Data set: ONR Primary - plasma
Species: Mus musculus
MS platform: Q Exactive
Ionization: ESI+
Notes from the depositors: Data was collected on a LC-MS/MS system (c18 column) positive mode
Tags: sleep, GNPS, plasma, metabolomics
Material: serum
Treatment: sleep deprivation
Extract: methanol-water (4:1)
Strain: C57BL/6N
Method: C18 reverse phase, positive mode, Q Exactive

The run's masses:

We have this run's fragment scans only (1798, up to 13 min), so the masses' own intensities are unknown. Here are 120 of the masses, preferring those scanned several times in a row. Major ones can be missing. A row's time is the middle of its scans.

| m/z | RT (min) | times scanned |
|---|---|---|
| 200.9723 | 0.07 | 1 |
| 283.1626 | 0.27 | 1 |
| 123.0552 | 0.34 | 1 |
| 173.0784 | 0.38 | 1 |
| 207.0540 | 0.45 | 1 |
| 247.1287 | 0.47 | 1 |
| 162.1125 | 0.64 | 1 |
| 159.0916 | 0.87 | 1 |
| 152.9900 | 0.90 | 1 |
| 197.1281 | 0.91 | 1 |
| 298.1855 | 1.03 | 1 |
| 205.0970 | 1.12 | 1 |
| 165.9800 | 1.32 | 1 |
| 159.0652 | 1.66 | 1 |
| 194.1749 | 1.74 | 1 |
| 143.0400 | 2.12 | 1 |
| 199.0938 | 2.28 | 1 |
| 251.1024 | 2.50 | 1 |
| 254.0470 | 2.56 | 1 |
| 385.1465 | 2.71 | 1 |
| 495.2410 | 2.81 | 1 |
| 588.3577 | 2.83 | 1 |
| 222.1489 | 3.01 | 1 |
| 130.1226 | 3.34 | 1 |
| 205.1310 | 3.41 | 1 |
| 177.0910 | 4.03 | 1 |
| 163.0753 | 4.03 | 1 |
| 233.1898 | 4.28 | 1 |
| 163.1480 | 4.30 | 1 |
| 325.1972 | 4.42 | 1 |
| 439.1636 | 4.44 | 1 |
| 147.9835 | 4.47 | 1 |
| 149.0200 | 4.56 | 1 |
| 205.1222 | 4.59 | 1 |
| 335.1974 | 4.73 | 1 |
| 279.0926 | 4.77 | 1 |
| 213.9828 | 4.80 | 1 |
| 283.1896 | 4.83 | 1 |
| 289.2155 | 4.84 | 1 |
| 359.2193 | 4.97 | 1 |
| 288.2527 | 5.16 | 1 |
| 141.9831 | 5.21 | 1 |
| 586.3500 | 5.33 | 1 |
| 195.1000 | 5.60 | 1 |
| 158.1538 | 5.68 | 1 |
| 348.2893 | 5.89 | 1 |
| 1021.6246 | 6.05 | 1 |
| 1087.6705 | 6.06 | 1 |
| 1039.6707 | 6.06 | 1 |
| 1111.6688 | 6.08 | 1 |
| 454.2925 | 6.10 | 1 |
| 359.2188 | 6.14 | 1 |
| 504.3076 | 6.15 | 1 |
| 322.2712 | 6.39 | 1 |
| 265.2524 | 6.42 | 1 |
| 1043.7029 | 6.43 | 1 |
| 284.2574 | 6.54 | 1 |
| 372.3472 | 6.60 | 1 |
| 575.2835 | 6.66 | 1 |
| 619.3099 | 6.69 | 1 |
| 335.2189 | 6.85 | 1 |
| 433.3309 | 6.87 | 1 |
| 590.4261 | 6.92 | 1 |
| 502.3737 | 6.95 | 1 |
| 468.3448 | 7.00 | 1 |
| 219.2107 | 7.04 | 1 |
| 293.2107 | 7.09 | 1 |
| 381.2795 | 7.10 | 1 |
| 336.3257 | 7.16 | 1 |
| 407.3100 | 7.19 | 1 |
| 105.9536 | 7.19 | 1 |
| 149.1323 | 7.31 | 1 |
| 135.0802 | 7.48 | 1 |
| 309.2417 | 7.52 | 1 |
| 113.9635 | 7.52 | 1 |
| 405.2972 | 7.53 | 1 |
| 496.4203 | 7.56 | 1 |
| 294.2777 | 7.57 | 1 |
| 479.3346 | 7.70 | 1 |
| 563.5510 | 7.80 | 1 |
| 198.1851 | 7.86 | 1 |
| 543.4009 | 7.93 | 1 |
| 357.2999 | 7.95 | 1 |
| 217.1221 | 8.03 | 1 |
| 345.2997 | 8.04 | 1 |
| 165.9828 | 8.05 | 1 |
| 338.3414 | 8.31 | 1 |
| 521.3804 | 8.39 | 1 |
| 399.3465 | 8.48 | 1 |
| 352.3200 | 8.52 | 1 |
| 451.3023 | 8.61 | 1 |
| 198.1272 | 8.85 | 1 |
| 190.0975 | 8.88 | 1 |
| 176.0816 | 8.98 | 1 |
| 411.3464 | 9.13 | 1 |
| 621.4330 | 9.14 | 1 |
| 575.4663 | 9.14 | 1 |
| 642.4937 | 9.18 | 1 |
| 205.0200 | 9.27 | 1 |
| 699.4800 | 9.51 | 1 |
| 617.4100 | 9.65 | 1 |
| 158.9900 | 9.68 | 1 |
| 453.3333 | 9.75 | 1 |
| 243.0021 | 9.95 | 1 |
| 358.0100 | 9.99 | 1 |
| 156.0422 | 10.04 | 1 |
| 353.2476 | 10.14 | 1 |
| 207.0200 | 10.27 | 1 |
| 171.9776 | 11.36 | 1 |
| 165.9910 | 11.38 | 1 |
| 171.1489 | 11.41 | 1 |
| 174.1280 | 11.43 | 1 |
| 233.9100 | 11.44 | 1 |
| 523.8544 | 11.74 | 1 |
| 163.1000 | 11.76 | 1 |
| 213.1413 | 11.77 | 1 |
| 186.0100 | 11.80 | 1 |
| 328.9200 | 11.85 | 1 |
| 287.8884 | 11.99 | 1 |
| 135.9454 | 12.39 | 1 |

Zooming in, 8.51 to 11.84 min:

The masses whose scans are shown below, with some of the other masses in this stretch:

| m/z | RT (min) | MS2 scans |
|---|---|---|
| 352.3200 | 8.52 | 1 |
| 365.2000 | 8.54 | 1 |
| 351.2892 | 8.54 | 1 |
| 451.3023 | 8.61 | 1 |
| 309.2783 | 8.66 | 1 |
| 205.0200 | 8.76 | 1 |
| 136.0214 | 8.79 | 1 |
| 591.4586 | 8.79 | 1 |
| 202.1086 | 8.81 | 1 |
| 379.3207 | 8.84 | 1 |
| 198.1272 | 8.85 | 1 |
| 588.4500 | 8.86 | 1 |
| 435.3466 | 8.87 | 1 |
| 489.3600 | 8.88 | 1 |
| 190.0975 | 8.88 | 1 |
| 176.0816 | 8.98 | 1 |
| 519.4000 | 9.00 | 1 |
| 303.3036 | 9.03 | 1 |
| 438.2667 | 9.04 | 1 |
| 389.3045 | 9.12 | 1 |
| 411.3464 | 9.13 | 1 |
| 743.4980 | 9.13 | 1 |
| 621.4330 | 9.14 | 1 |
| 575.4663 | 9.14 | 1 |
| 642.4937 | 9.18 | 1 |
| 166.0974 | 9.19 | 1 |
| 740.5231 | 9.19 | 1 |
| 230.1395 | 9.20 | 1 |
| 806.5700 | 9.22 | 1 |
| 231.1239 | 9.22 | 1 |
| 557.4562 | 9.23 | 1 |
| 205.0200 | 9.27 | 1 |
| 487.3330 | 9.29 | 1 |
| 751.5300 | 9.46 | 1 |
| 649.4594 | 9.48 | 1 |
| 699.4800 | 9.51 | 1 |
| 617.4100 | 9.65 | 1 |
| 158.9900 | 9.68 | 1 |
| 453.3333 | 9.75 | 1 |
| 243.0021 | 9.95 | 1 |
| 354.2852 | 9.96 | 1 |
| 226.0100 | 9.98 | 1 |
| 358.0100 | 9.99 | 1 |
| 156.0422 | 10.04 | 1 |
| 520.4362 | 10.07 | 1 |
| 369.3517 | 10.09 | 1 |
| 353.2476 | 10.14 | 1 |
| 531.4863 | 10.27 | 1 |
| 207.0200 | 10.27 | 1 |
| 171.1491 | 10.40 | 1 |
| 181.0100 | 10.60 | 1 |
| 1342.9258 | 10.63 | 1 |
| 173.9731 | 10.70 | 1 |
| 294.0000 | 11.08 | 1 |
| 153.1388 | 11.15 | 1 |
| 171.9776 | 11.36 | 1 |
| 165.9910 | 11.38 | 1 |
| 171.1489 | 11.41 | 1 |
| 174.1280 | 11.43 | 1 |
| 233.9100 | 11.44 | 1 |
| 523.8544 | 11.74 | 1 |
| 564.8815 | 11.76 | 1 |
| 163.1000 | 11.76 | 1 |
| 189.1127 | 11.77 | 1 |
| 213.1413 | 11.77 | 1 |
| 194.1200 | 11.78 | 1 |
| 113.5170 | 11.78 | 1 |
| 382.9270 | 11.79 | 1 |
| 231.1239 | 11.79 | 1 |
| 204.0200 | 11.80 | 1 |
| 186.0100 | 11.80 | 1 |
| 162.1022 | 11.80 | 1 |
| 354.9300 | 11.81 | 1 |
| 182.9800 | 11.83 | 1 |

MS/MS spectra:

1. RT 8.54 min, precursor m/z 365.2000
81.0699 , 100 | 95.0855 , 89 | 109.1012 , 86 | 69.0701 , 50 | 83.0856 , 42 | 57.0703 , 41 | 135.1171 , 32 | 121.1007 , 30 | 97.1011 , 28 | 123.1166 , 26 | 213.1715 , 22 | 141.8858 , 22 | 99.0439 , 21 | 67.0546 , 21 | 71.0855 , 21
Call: Tentative formulas, best first: C18H29N4O2S+ 0.64. The first would be C18H28N4O2S as [M+H]+. If C18H29N4O2S+: assigned ions: 213.1715 C10H21N4O+, 135.1171 C10H15+, 123.1166 C9H15+, 121.1007 C9H13+, 109.1012 C8H13+, 99.0439 C5H7O2+, 97.1011 C7H13+, 95.0855 C7H11+, 83.0856 C6H11+, 81.0699 C6H9+, 71.0855 C5H11+, 69.0701 C5H9+, 67.0546 C5H7+, 57.0703 C4H9+.

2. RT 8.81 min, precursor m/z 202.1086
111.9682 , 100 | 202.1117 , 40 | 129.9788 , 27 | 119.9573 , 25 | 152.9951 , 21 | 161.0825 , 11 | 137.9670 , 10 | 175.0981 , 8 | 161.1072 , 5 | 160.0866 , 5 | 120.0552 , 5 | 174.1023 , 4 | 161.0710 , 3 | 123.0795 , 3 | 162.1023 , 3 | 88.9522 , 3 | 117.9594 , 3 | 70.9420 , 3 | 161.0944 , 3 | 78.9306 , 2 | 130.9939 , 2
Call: Ion formula probably C10H12N5+. This spectrum alone may not be enough to confirm it. Much of the strong signal is not assigned to this ion.

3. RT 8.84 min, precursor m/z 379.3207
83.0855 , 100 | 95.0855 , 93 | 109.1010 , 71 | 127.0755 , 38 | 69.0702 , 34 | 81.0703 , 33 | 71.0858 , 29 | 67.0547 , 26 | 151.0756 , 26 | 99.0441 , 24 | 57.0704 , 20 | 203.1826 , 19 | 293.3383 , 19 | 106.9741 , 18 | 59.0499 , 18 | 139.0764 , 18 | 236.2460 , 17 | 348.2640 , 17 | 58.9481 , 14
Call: Ion formula probably C24H43O3+.
Annotated peaks:
57.0704 C4H9+
59.0499 C3H7O+
67.0547 C5H7+
69.0702 C5H9+
71.0858 C5H11+
81.0703 C6H9+
83.0855 C6H11+
95.0855 C7H11+
99.0441 C5H7O2+
109.1010 C8H13+
127.0755 C7H11O2+
151.0756 C9H11O2+

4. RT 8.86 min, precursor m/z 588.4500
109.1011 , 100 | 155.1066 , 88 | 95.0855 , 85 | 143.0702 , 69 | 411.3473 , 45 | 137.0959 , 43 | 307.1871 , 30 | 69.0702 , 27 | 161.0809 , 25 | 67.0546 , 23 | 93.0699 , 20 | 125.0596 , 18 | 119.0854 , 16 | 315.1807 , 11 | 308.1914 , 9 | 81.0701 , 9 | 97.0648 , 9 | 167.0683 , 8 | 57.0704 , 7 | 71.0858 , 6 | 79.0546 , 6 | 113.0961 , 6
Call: Fragments with one fitting formula: 161.0809 C7H13O4+, 155.1066 C9H15O2+, 143.0702 C7H11O3+, 137.0959 C9H13O+, 125.0596 C7H9O2+, 119.0854 C9H11+, 113.0961 C7H13O+, 109.1011 C8H13+, 97.0648 C6H9O+, 95.0855 C7H11+, 93.0699 C7H9+, 81.0701 C6H9+, 79.0546 C6H7+, 71.0858 C5H11+, 69.0702 C5H9+, 67.0546 C5H7+, 57.0704 C4H9+.

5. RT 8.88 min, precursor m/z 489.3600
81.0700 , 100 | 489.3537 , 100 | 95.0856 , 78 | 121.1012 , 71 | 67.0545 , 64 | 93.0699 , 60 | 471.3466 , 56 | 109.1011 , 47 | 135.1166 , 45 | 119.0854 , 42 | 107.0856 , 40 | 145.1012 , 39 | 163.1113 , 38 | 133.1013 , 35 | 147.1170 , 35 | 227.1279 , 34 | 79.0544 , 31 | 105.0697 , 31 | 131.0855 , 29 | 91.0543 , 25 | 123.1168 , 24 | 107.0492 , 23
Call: Tentative formulas, best first: C27H53O5S+ 0.63. The first would be C27H52O5S as [M+H]+. If C27H53O5S+: peaks explained: 227.1279 C12H19O4+, 163.1113 C11H15O+, 147.1170 C11H15+, 145.1012 C11H13+, 135.1166 C10H15+, 133.1013 C10H13+, 131.0855 C10H11+, 123.1168 C9H15+, 121.1012 C9H13+, 119.0854 C9H11+, 109.1011 C8H13+, 107.0856 C8H11+, 107.0492 C7H7O+, 105.0697 C8H9+, 95.0856 C7H11+, 93.0699 C7H9+, 91.0543 C7H7+, 81.0700 C6H9+, 79.0544 C6H7+, 67.0545 C5H7+.

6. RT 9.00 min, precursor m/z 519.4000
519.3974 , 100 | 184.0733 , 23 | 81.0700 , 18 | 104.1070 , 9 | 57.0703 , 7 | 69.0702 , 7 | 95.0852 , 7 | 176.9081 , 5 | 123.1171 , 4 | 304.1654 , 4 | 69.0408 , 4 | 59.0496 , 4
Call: Fragments with one fitting formula: 123.1171 C9H15+, 104.1070 C5H14NO+, 95.0852 C7H11+, 81.0700 C6H9+, 69.0702 C5H9+, 59.0496 C3H7O+, 57.0703 C4H9+. Possible markers: 104.1070 (choline).

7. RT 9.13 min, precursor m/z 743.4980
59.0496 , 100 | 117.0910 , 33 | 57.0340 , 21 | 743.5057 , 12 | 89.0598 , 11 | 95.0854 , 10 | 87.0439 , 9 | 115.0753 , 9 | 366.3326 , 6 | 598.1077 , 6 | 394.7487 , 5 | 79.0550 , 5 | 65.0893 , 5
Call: Tentative formulas, best first: C46H67N2O6+ 0.12. Fragments with one fitting formula: 117.0910 C6H13O2+, 115.0753 C6H11O2+, 95.0854 C7H11+, 89.0598 C4H9O2+, 87.0439 C4H7O2+, 59.0496 C3H7O+, 57.0340 C3H5O+.

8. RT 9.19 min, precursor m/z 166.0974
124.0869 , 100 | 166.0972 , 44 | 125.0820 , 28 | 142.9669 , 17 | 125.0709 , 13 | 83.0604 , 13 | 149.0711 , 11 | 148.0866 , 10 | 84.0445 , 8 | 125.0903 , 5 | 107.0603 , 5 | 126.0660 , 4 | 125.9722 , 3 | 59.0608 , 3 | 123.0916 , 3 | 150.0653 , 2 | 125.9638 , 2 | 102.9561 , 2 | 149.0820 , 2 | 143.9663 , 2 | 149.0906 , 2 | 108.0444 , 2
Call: Ion C8H12N3O+, likely [M+H]+ of C8H11N3O; structure open.
Annotated peaks:
83.0604 C4H7N2+
84.0445 C4H6NO+
107.0603 C6H7N2+
124.0869 C6H10N3+
125.0709 C6H9N2O+
126.0660 C5H8N3O+
148.0866 C8H10N3+
149.0711 C8H9N2O+
166.0972 C8H12N3O+ precursor
Structure candidates for C8H11N3O [M+H]+, most likely first:
N-(2,5-dimethylpyrimidin-4-yl)acetamide, CC(=O)Nc1nc(C)ncc1C (in silico), p=0.09
CC(=O)Nc1cnc(C)nc1C (in silico), p=0.04
CC(=O)Nc1nc(C)cnc1C (in silico), p=0.04
not listed, p=0.83

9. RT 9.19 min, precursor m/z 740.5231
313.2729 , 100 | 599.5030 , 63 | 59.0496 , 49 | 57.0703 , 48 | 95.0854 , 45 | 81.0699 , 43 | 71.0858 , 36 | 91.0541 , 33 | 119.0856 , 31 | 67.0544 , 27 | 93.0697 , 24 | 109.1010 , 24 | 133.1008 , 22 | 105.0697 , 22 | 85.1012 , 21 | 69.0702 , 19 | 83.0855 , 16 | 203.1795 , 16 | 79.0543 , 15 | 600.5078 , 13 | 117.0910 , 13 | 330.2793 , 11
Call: Fragments are those of a phosphatidylethanolamine. Mass fits PE 36:4, C41H74NO8P, as [M+H]+. Sum composition; the individual chains are not resolved.
Annotated peaks:
57.0703 C4H9+
59.0496 C3H7O+
67.0544 C5H7+
69.0702 C5H9+
71.0858 C5H11+
79.0543 C6H7+
81.0699 C6H9+
83.0855 C6H11+
85.1012 C6H13+
91.0541 C7H7+
93.0697 C7H9+
95.0854 C7H11+
105.0697 C8H9+
109.1010 C8H13+
117.0910 C6H13O2+
119.0856 C9H11+
133.1008 C10H13+
203.1795 C15H23+
313.2729 C19H37O3+
330.2793 C22H36NO+
599.5030 C39H67O4+

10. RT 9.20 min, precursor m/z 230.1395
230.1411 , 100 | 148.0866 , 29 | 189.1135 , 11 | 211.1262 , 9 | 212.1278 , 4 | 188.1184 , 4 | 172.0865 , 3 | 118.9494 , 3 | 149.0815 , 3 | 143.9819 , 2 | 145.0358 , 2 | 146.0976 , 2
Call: Composition C12H16N5+; not identified further. Likely class: Diazines.
Annotated peaks:
148.0866 C8H10N3+
149.0815 C7H9N4+
172.0865 C10H10N3+
188.1184 C11H14N3+
189.1135 C10H13N4+
230.1411 C12H16N5+ precursor

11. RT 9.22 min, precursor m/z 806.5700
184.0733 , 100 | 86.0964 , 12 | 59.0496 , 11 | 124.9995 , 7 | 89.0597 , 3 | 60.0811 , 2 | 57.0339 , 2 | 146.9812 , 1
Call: phosphatidylcholine; PC 38:6; C46H80NO8P; [M+H]+.
Annotated peaks:
59.0496 C3H7O+
86.0964 C5H12N+
124.9995 C2H6O4P+
184.0733 C5H15NO4P+

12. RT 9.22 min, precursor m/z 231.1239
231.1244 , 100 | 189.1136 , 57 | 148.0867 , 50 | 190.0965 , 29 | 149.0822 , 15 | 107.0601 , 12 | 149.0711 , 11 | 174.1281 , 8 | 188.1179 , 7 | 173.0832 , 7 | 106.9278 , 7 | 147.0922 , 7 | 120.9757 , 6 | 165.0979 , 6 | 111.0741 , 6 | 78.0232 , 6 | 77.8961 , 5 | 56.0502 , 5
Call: Composition C12H15N4O+; not identified further.
Annotated peaks:
56.0502 C3H6N+
107.0601 C6H7N2+
147.0922 C9H11N2+
148.0867 C8H10N3+
149.0711 C8H9N2O+
149.0822 C7H9N4+
173.0832 C11H11NO+•
188.1179 C11H14N3+
189.1136 C10H13N4+
190.0965 C10H12N3O+
231.1244 C12H15N4O+ precursor

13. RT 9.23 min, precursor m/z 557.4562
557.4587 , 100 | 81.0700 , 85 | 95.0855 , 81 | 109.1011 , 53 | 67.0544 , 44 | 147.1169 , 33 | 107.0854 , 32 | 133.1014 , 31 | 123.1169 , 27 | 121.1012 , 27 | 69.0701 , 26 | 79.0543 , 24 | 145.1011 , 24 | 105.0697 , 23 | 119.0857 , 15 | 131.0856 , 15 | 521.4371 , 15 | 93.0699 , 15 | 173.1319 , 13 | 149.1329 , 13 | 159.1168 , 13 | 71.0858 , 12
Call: Composition C36H61O4+; not identified further. Likely class: Fatty Acyls.
Annotated peaks:
67.0544 C5H7+
69.0701 C5H9+
71.0858 C5H11+
79.0543 C6H7+
81.0700 C6H9+
93.0699 C7H9+
95.0855 C7H11+
105.0697 C8H9+
107.0854 C8H11+
109.1011 C8H13+
119.0857 C9H11+
121.1012 C9H13+
123.1169 C9H15+
131.0856 C10H11+
133.1014 C10H13+
145.1011 C11H13+
147.1169 C11H15+
149.1329 C11H17+
159.1168 C12H15+
173.1319 C13H17+
521.4371 C36H57O2+
557.4587 C36H61O4+ precursor

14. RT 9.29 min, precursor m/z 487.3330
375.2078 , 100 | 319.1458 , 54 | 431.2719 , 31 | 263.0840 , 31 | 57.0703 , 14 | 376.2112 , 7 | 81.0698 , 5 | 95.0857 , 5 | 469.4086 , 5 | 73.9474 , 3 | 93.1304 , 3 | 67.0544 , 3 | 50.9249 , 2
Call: Ion C30H48O3P+, likely [M+H]+ of C30H47O3P; structure open. Likely class: Benzene and substituted derivatives.
Annotated peaks:
57.0703 C4H9+
81.0698 C6H9+
95.0857 C7H11+
263.0840 C14H16O3P+
319.1458 C18H24O3P+
375.2078 C22H32O3P+
431.2719 C26H40O3P+
Structure candidates for C30H47O3P [M+H]+, most likely first:
CCP(=O)(Oc1ccc(C(C)(C)C)cc1C(C)(C)C)Oc1ccc(C(C)(C)C)cc1C(C)(C)C (in silico), p=0.08
bis(2,4-ditert-butyl-6-methylphenyl) hydrogen phosphite, Cc1cc(C(C)(C)C)cc(C(C)(C)C)c1OP(O)Oc1c(C)cc(C(C)(C)C)cc1C(C)(C)C, p=0.06
bis(2,4-ditert-butylphenyl) ethyl phosphite, CCOP(Oc1ccc(C(C)(C)C)cc1C(C)(C)C)Oc1ccc(C(C)(C)C)cc1C(C)(C)C, p=0.04
bis(2,6-ditert-butyl-4-methylphenyl) hydrogen phosphite, Cc1cc(C(C)(C)C)c(OP(O)Oc2c(C(C)(C)C)cc(C)cc2C(C)(C)C)c(C(C)(C)C)c1, p=0.04
not listed, p=0.78

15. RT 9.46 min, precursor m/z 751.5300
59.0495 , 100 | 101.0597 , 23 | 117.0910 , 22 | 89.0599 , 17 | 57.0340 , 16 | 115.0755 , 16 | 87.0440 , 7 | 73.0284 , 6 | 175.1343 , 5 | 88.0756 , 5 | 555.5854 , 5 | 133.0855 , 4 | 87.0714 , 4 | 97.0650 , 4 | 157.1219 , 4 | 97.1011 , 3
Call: Tentative formulas, best first: C50H71O5+ 0.43; C41H76NaO10+ 0.11. Fragments with one fitting formula: 117.0910 C6H13O2+, 115.0755 C6H11O2+, 101.0597 C5H9O2+, 89.0599 C4H9O2+, 87.0440 C4H7O2+, 73.0284 C3H5O2+, 59.0495 C3H7O+, 57.0340 C3H5O+. Possible markers: 89.0599 (polyethylene glycol unit).

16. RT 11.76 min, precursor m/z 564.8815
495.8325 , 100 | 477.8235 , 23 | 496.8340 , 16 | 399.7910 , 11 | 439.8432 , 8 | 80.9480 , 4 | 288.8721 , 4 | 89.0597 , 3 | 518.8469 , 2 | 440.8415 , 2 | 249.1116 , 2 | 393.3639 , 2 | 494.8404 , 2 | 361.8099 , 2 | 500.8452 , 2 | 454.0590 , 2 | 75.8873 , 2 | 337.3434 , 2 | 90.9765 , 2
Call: Likely inorganic or metal-containing ion.

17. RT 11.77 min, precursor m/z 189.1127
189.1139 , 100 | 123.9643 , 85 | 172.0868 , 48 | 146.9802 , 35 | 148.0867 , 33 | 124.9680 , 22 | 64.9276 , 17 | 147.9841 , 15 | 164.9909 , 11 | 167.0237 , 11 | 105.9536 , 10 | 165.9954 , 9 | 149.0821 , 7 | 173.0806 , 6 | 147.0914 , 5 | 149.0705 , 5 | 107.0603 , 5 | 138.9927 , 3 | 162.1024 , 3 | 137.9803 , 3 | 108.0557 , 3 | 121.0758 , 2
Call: Composition C10H13N4+; not identified further. A better scan would help confirm this.

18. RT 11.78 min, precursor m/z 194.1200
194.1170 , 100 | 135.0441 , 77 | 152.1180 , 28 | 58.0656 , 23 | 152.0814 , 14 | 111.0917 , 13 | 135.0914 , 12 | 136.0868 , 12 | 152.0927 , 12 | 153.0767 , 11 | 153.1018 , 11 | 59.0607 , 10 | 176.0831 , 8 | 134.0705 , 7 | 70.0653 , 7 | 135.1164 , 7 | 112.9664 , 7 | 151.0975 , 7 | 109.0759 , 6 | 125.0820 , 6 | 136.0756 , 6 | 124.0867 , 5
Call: Fragments with one fitting formula: 58.0656 C3H8N+.

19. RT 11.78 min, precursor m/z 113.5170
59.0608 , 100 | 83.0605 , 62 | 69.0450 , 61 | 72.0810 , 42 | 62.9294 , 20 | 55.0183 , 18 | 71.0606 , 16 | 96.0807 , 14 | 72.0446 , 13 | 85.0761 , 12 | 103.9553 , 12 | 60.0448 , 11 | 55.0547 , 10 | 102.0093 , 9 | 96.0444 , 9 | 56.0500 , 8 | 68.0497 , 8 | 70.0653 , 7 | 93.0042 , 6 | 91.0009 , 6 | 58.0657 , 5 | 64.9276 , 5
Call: Unassigned.

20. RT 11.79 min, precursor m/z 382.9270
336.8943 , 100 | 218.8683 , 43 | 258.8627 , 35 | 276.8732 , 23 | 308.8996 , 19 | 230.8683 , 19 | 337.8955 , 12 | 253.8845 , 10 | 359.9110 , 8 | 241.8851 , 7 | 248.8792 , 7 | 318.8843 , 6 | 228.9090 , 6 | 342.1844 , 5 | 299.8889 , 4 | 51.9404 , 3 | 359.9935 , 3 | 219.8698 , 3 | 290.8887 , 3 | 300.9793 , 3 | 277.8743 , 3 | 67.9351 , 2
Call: Likely inorganic or metal-containing ion.

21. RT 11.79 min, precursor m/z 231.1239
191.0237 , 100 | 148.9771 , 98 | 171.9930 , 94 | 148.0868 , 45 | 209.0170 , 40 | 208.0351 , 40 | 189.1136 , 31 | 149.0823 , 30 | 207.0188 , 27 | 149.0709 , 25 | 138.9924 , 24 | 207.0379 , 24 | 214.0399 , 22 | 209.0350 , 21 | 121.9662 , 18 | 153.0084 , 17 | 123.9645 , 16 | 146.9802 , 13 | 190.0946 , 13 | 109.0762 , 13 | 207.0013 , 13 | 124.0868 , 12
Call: Composition C12H15N4O+; not identified further. A better scan would help confirm this. Much of the strong signal is not assigned to this ion.

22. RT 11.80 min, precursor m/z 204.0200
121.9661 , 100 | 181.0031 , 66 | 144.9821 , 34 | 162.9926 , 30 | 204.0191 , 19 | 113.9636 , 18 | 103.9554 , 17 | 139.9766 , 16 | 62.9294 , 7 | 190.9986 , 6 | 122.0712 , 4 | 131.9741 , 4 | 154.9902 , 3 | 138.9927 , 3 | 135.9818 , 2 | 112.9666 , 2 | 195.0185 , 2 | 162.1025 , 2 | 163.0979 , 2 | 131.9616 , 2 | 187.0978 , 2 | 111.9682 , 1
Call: Likely metal adduct ion.

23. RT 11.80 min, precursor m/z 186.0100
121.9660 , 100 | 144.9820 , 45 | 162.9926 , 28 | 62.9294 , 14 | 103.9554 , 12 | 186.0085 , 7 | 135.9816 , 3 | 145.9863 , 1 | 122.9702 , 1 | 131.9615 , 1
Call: Likely inorganic or metal-containing ion.

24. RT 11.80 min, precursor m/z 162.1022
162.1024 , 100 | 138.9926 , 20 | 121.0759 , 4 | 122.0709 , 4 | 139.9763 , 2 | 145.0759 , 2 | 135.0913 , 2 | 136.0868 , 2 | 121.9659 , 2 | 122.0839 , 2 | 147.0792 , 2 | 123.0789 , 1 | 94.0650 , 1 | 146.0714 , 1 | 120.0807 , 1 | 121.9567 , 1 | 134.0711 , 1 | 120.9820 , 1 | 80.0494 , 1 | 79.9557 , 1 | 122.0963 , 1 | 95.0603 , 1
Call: Composition C9H12N3+; not identified further. A better scan would help confirm this.

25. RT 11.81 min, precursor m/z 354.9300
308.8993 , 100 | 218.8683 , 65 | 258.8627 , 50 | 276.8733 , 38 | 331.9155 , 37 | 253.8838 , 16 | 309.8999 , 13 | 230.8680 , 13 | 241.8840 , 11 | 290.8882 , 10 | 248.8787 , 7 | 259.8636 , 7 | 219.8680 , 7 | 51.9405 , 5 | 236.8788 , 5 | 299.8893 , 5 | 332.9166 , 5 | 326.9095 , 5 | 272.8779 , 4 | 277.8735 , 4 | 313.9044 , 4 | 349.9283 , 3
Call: Likely inorganic or metal-containing ion.

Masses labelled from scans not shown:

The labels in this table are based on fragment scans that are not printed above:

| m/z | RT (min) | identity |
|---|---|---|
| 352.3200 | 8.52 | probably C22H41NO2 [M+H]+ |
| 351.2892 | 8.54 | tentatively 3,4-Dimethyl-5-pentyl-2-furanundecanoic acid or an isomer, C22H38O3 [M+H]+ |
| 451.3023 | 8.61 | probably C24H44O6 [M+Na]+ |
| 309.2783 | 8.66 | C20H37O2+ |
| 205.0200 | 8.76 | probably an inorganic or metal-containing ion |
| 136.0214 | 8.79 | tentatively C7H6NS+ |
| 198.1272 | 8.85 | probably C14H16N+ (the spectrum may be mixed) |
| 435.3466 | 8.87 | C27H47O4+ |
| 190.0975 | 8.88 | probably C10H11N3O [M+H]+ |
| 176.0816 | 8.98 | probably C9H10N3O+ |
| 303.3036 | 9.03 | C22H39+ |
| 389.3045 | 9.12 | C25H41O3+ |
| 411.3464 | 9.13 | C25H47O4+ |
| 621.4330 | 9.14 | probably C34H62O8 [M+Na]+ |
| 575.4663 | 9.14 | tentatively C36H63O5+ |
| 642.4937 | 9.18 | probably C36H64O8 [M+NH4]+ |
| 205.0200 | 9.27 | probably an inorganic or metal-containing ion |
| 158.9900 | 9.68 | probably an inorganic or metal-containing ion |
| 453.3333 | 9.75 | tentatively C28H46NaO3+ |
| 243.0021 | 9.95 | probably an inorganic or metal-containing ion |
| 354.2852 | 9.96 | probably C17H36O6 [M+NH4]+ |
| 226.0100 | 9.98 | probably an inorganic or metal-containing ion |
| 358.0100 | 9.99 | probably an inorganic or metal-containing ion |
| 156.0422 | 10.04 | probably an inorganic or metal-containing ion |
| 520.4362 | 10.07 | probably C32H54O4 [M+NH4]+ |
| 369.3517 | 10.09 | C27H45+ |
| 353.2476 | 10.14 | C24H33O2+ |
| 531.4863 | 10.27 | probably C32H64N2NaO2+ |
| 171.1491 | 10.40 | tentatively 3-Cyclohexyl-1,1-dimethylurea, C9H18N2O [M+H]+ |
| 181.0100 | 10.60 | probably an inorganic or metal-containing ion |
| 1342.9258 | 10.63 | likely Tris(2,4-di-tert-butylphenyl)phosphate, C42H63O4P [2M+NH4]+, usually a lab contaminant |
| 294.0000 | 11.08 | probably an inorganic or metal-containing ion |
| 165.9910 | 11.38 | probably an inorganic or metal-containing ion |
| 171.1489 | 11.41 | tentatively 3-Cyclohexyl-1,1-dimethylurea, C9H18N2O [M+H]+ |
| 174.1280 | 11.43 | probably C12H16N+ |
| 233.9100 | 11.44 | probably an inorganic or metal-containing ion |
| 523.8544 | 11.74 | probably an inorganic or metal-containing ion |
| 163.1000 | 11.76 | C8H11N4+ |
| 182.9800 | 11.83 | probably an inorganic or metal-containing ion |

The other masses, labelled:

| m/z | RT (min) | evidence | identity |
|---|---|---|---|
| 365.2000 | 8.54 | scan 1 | unknown |
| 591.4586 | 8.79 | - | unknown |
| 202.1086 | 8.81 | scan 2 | tentatively C10H12N5+ (the spectrum may be mixed) |
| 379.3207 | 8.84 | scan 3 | tentatively C24H43O3+ |
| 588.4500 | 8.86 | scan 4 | unknown |
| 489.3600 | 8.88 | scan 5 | unknown |
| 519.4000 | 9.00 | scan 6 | unknown |
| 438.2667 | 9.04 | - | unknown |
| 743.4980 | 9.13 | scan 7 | unknown |
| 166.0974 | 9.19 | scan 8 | probably C8H11N3O [M+H]+ |
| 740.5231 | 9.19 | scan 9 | PE 36:4, C41H74NO8P [M+H]+ |
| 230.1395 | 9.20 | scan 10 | C12H16N5+ |
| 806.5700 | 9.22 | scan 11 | PC 38:6, C46H80NO8P [M+H]+ |
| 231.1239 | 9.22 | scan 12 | C12H15N4O+ |
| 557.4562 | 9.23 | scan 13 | C36H61O4+ |
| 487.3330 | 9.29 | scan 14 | probably C30H47O3P [M+H]+ |
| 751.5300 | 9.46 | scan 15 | unknown |
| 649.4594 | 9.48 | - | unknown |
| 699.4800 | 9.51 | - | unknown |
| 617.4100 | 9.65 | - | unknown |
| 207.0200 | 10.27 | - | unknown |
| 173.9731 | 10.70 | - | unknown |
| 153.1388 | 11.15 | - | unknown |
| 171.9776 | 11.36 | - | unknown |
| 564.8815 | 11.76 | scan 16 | probably an inorganic or metal-containing ion |
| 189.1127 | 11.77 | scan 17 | probably C10H13N4+ |
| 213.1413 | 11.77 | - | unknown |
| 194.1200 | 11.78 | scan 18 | unknown |
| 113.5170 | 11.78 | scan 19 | unknown |
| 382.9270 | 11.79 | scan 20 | probably an inorganic or metal-containing ion |
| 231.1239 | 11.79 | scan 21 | probably C12H15N4O+ (the spectrum may be mixed) |
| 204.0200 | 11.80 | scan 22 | probably a metal adduct ion |
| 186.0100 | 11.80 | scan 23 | probably an inorganic or metal-containing ion |
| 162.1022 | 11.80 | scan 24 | probably C9H12N3+ |
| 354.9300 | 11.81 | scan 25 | probably an inorganic or metal-containing ion |